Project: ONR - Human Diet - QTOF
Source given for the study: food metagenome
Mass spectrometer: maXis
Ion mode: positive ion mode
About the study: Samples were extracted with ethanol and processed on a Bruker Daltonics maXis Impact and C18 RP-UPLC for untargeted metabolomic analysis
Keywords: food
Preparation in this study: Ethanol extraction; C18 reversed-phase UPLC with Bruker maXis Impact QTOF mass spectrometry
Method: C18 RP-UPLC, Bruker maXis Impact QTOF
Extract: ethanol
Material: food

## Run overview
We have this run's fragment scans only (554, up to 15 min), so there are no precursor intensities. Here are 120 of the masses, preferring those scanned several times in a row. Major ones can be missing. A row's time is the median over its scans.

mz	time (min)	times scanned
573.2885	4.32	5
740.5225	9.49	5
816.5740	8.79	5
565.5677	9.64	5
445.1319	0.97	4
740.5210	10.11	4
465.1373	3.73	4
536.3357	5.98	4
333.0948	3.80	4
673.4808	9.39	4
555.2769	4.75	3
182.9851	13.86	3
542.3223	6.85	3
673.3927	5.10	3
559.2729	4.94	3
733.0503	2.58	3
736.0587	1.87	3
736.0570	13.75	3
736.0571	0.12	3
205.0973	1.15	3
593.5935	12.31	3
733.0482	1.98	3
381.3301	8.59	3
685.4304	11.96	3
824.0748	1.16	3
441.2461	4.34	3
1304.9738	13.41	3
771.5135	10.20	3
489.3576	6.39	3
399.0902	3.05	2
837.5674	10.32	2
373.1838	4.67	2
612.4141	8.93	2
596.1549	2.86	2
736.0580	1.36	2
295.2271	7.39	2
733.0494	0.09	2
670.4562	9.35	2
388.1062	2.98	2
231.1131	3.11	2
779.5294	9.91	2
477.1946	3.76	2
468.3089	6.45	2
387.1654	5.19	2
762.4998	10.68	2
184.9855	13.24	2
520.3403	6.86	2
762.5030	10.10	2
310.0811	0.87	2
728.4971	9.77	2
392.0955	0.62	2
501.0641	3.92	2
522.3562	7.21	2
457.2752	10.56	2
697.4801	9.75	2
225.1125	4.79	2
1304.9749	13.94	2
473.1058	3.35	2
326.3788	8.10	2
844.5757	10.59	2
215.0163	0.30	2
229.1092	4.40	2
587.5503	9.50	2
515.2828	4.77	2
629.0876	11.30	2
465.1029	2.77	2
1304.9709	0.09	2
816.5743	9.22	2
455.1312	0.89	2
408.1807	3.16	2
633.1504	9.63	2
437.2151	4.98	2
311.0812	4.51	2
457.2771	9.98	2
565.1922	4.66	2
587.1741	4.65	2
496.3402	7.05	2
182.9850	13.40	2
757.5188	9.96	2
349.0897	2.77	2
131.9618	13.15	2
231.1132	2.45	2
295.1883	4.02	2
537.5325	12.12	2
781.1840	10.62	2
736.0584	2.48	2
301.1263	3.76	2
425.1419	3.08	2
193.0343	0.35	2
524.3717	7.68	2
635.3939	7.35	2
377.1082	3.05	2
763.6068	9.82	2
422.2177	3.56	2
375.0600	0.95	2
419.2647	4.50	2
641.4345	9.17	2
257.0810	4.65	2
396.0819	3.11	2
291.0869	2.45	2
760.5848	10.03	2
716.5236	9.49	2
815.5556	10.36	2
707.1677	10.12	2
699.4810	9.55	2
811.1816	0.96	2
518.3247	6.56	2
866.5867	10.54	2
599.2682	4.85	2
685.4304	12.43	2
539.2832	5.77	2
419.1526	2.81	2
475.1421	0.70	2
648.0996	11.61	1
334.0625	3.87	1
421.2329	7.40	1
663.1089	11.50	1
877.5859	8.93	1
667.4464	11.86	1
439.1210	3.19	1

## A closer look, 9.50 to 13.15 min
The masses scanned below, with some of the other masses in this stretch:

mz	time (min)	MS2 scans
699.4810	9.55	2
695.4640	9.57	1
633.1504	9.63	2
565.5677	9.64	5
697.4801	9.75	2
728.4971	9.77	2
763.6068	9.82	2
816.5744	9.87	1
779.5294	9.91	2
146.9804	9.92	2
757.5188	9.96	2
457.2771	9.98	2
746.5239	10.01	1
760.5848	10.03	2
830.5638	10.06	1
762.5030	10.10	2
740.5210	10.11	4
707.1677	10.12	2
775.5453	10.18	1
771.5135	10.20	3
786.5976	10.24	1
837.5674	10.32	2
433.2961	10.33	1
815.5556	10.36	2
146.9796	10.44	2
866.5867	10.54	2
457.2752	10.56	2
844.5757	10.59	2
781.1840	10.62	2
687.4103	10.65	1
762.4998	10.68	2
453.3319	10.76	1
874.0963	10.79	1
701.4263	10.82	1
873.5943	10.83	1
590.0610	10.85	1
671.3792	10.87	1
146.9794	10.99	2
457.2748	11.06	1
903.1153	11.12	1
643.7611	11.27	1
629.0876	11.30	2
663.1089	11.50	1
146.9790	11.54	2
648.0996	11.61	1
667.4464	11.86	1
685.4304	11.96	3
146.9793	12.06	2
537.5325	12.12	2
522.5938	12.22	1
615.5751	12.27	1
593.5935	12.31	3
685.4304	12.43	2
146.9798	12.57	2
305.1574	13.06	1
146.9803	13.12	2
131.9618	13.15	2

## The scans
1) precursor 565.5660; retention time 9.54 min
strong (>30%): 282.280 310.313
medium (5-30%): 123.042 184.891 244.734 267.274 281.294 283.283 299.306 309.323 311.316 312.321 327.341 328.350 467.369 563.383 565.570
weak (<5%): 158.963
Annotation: Ion formula probably C36H73N2O2+. This spectrum alone may not be enough to confirm it.

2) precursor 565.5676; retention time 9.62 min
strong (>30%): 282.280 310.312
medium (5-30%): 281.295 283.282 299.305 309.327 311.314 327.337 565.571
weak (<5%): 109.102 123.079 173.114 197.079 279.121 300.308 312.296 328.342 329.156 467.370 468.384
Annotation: Tentatively N-[2-(hexadecanoylamino)ethyl]octadecanamide, CCCCCCCCCCCCCCCCCC(=O)NCCNC(=O)CCCCCCCCCCCCCCC or a related isomer (C36H72N2O2, [M+H]+).

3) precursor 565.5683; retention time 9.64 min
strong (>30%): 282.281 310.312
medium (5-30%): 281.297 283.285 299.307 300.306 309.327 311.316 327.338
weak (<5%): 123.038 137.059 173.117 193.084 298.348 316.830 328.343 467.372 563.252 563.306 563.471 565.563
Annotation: Ion formula C36H73N2O2+; adduct and structure open.

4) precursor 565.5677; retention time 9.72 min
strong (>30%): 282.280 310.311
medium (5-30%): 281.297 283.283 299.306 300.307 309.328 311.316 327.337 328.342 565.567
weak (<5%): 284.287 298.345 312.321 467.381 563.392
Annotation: Tentatively N-[2-(hexadecanoylamino)ethyl]octadecanamide, CCCCCCCCCCCCCCCCCC(=O)NCCNC(=O)CCCCCCCCCCCCCCC or a related isomer (C36H72N2O2, [M+H]+).
Ranked candidates for C36H72N2O2 [M+H]+: N-[2-(hexadecanoylamino)ethyl]octadecanamide, CCCCCCCCCCCCCCCCCC(=O)NCCNC(=O)CCCCCCCCCCCCCCC, p=49% | something else, p=51%
Peak formulas, by exact mass: 565.567 = C36H73N2O2+ (precursor) | 327.337 = C20H43N2O+ | 310.311 = C20H40NO+ | 309.328 = C20H41N2+ | 299.306 = C18H39N2O+ | 282.280 = C18H36NO+

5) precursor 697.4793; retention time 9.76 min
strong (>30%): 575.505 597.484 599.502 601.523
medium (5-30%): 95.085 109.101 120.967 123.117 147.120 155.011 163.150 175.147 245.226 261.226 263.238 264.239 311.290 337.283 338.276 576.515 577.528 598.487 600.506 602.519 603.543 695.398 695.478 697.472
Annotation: Ion formula C39H70O8P+; adduct and structure open. A better scan would help confirm this.

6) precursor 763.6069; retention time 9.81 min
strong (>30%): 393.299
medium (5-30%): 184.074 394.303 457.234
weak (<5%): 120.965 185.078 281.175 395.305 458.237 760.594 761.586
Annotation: Ion formula C44H84NaO8+; adduct and structure open. Class: Fatty Acyls.
Peak formulas, by exact mass: 393.299 = C22H42NaO4+

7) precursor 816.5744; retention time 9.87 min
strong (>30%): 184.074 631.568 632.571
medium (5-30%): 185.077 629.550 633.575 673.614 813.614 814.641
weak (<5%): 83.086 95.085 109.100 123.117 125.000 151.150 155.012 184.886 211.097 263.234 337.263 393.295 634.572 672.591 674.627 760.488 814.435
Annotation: Level 3: PS 38:2 | C44H82NO10P | [M+H]+.
Peak formulas, by exact mass: 631.568 = C41H75O4+ (C3H8NO6P lost) | 629.550 = C41H73O4+ (C3H10NO6P lost) | 211.097 = C11H15O4+ | 123.117 = C9H15+ | 95.085 = C7H11+

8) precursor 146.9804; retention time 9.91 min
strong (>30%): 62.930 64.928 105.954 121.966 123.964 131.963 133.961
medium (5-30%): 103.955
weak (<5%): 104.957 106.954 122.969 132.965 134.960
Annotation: Likely inorganic or metal-containing ion.

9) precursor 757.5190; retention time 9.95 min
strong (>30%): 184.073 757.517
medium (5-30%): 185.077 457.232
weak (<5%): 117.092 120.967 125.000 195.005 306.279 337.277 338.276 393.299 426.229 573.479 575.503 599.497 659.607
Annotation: Ion C41H75NO9P+, likely [M+H]+ of C41H74NO9P; structure open. The selected precursor is its M+1 isotope peak.

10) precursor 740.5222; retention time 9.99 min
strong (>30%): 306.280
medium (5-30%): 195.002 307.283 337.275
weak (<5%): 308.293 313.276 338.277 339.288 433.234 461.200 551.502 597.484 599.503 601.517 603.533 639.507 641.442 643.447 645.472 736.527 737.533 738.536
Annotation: [M+H]+ of C41H74NO8P; probably LNAPE 18:2/N-18:2, CCCCCC=CCC=CCCCCCCCC(=O)NCCOP(=O)(O)OCC(O)COC(=O)CCCCCCCC=CCC=CCCCCC or a near isomer.
Peak formulas, by exact mass: 433.234 = C21H38O7P+ | 337.275 = C21H37O3+ | 306.280 = C20H36NO+

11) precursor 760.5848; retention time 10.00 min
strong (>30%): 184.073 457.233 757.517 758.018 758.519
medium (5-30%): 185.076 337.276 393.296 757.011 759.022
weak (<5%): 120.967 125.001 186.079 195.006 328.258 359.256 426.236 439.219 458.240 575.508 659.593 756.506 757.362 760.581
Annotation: [M+H]+ of PC 34:1, C42H82NO8P (rule-based lipid annotation).
Peak formulas, by exact mass: 760.581 = C42H83NO8P+ (precursor) | 184.073 = C5H15NO4P+

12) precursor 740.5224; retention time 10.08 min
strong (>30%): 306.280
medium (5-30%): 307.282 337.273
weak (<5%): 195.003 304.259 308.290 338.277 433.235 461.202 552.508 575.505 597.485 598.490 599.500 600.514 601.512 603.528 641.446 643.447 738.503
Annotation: [M+H]+ of C41H74NO8P; probably LNAPE 18:2/N-18:2, CCCCCC=CCC=CCCCCCCCC(=O)NCCOP(=O)(O)OCC(O)COC(=O)CCCCCCCC=CCC=CCCCCC or a near isomer. Class: Glycerophospholipids.
Peak formulas, by exact mass: 306.280 = C20H36NO+

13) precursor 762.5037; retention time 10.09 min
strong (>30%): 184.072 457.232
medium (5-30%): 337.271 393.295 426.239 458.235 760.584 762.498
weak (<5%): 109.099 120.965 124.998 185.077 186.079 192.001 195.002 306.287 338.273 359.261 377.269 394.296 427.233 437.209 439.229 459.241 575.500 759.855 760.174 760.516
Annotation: Appears at about the same time as scan 10, and together they fit one molecule, C41H74NO8P, as [M+H]+ there and [M+Na]+ here. So this ion is probably C41H74NNaO8P+.
Peak formulas, by exact mass: 762.498 = C41H74NNaO8P+ (precursor) | 457.232 = C21H39NaO7P+ | 426.239 = C20H38NNaO5P+ | 337.271 = C19H38NaO3+

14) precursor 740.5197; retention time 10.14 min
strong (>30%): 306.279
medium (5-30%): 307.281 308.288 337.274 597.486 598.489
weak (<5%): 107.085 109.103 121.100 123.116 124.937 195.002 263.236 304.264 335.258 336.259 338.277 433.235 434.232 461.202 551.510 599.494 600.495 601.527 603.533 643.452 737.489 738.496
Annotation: [M+H]+ of C41H74NO8P; probably LNAPE 18:2/N-18:2, CCCCCC=CCC=CCCCCCCCC(=O)NCCOP(=O)(O)OCC(O)COC(=O)CCCCCCCC=CCC=CCCCCC or a near isomer.
Peak formulas, by exact mass: 597.486 = C32H70O7P+ (C9H5NO lost) | 337.274 = C21H37O3+ | 306.279 = C20H36NO+

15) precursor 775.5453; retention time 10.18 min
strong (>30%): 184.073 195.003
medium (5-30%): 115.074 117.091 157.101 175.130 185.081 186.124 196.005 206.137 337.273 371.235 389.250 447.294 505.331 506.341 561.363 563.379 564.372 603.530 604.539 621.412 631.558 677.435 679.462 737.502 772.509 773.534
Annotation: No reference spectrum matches. Formula: undetermined. Small ions: 157.101 C12H13+, 117.091 C6H13O2+.

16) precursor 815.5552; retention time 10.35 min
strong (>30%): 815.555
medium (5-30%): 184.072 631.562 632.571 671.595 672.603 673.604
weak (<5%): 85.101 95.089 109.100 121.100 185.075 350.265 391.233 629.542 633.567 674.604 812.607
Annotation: Ion formula probably C43H80N2O10P+. A better scan would help confirm this.
Ranked candidates for C43H79N2O10P [M+H]+: SM(d18:2(4E,14Z)/TXB2), CCCC=CCCCCCCCCC=CC(O)C(COP(=O)([O-])OCC[N+](C)(C)C)NC(=O)CCCC=CCC1C(O)CC(O)OC1C=CC(O)CCCCC, p=8% | CCCC=CCCCCCCCCC=CC(O)C(COP(=O)([O-])OCC[N+](C)(C)C)NC(=O)CCCCC(=O)CC1C(O)CC(O)C1C=CC(O)CCCCC, p=4% | something else, p=88%
Peak formulas, by exact mass: 815.555 = C43H80N2O10P+ (precursor) | 631.562 = C36H75N2O6+ (C7H5O4P lost) | 85.101 = C6H13+

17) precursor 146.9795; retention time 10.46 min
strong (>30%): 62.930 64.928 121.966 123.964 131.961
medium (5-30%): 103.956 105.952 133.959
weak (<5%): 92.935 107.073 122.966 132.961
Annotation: Likely inorganic or metal-containing ion.

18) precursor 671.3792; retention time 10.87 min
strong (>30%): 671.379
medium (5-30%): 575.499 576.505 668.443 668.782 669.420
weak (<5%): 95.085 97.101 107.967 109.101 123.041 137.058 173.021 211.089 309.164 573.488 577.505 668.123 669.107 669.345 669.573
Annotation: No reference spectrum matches. Formula: undetermined. Small ions: 109.101 C8H13+, 97.101 C7H13+.

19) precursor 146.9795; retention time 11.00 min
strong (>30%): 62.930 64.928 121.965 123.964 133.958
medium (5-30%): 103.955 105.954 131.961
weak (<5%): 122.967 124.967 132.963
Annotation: Likely inorganic or metal-containing ion.

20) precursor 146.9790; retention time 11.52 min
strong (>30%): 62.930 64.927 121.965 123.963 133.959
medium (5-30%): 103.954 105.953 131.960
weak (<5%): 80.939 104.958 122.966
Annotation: Likely inorganic or metal-containing ion.

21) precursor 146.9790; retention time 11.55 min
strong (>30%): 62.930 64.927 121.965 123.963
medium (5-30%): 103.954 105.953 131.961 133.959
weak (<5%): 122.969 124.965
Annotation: Likely inorganic or metal-containing ion.

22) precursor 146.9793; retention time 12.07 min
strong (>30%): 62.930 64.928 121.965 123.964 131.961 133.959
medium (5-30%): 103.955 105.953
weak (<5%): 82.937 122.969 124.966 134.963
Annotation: Likely inorganic or metal-containing ion.

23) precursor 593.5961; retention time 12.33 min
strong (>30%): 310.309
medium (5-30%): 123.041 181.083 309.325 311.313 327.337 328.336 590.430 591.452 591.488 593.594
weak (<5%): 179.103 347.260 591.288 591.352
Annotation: Ion formula probably C38H77N2O2+. This spectrum alone may not be enough to confirm it.

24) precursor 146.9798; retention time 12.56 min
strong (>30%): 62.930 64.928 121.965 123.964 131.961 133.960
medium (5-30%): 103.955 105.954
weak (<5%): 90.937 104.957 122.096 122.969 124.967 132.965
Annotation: Likely inorganic or metal-containing ion.

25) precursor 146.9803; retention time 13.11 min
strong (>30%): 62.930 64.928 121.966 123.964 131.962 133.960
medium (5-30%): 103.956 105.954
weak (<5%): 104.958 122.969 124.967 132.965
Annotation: Likely inorganic or metal-containing ion.

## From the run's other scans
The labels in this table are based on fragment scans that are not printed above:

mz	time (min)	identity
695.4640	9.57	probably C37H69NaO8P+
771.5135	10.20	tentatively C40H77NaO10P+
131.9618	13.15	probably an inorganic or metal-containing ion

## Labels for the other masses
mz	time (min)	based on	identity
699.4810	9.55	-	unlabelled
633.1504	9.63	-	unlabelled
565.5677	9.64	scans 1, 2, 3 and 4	tentatively N-[2-(hexadecanoylamino)ethyl]octadecanamide or an isomer, C36H72N2O2 [M+H]+, usually a lab contaminant
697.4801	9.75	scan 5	probably C39H70O8P+
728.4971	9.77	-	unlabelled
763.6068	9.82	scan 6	C44H84NaO8+
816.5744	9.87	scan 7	PS 38:2, C44H82NO10P [M+H]+
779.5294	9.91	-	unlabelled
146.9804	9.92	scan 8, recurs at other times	probably an inorganic or metal-containing ion (perhaps background, or a peak's tail)
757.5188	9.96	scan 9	perhaps an isotope peak of C41H75NO9P+
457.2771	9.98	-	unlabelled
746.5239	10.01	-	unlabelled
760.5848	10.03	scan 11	PC 34:1, C42H82NO8P [M+H]+
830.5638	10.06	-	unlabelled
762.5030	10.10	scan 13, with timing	probably [M+Na]+ of the molecule that gives 740.5210 (likely LNAPE 18:2/N-18:2 or an isomer)
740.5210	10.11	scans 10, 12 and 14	likely LNAPE 18:2/N-18:2 or an isomer, C41H74NO8P [M+H]+
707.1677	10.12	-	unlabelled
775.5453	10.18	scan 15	unlabelled
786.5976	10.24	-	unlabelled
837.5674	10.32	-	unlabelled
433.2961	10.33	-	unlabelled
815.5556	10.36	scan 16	tentatively C43H80N2O10P+
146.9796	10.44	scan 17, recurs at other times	probably an inorganic or metal-containing ion (perhaps background, or a peak's tail)
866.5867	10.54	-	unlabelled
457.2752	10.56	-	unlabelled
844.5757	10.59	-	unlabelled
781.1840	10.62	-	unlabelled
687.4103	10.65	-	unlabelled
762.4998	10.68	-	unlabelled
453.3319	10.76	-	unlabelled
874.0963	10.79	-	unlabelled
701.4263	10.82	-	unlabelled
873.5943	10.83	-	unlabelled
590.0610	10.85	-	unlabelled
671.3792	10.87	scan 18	unlabelled
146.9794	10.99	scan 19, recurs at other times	probably an inorganic or metal-containing ion (perhaps background, or a peak's tail)
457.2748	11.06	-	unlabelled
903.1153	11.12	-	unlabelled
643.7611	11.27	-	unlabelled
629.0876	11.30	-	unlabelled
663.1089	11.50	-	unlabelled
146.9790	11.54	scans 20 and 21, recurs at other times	probably an inorganic or metal-containing ion (perhaps background, or a peak's tail)
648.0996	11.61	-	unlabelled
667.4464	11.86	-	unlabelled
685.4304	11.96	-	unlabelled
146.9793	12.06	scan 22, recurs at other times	probably an inorganic or metal-containing ion (perhaps background, or a peak's tail)
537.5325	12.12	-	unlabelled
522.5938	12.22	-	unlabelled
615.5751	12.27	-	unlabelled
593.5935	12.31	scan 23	tentatively C38H77N2O2+
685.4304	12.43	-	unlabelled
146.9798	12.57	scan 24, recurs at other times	probably an inorganic or metal-containing ion (perhaps background, or a peak's tail)
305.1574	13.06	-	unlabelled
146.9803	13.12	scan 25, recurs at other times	probably an inorganic or metal-containing ion (perhaps background, or a peak's tail)

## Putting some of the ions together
- At 10.11 min, 2 masses probably come from one molecule, likely LNAPE 18:2/N-18:2 or an isomer (C41H74NO8P): 740.5210 [M+H]+ and 762.5030 [M+Na]+.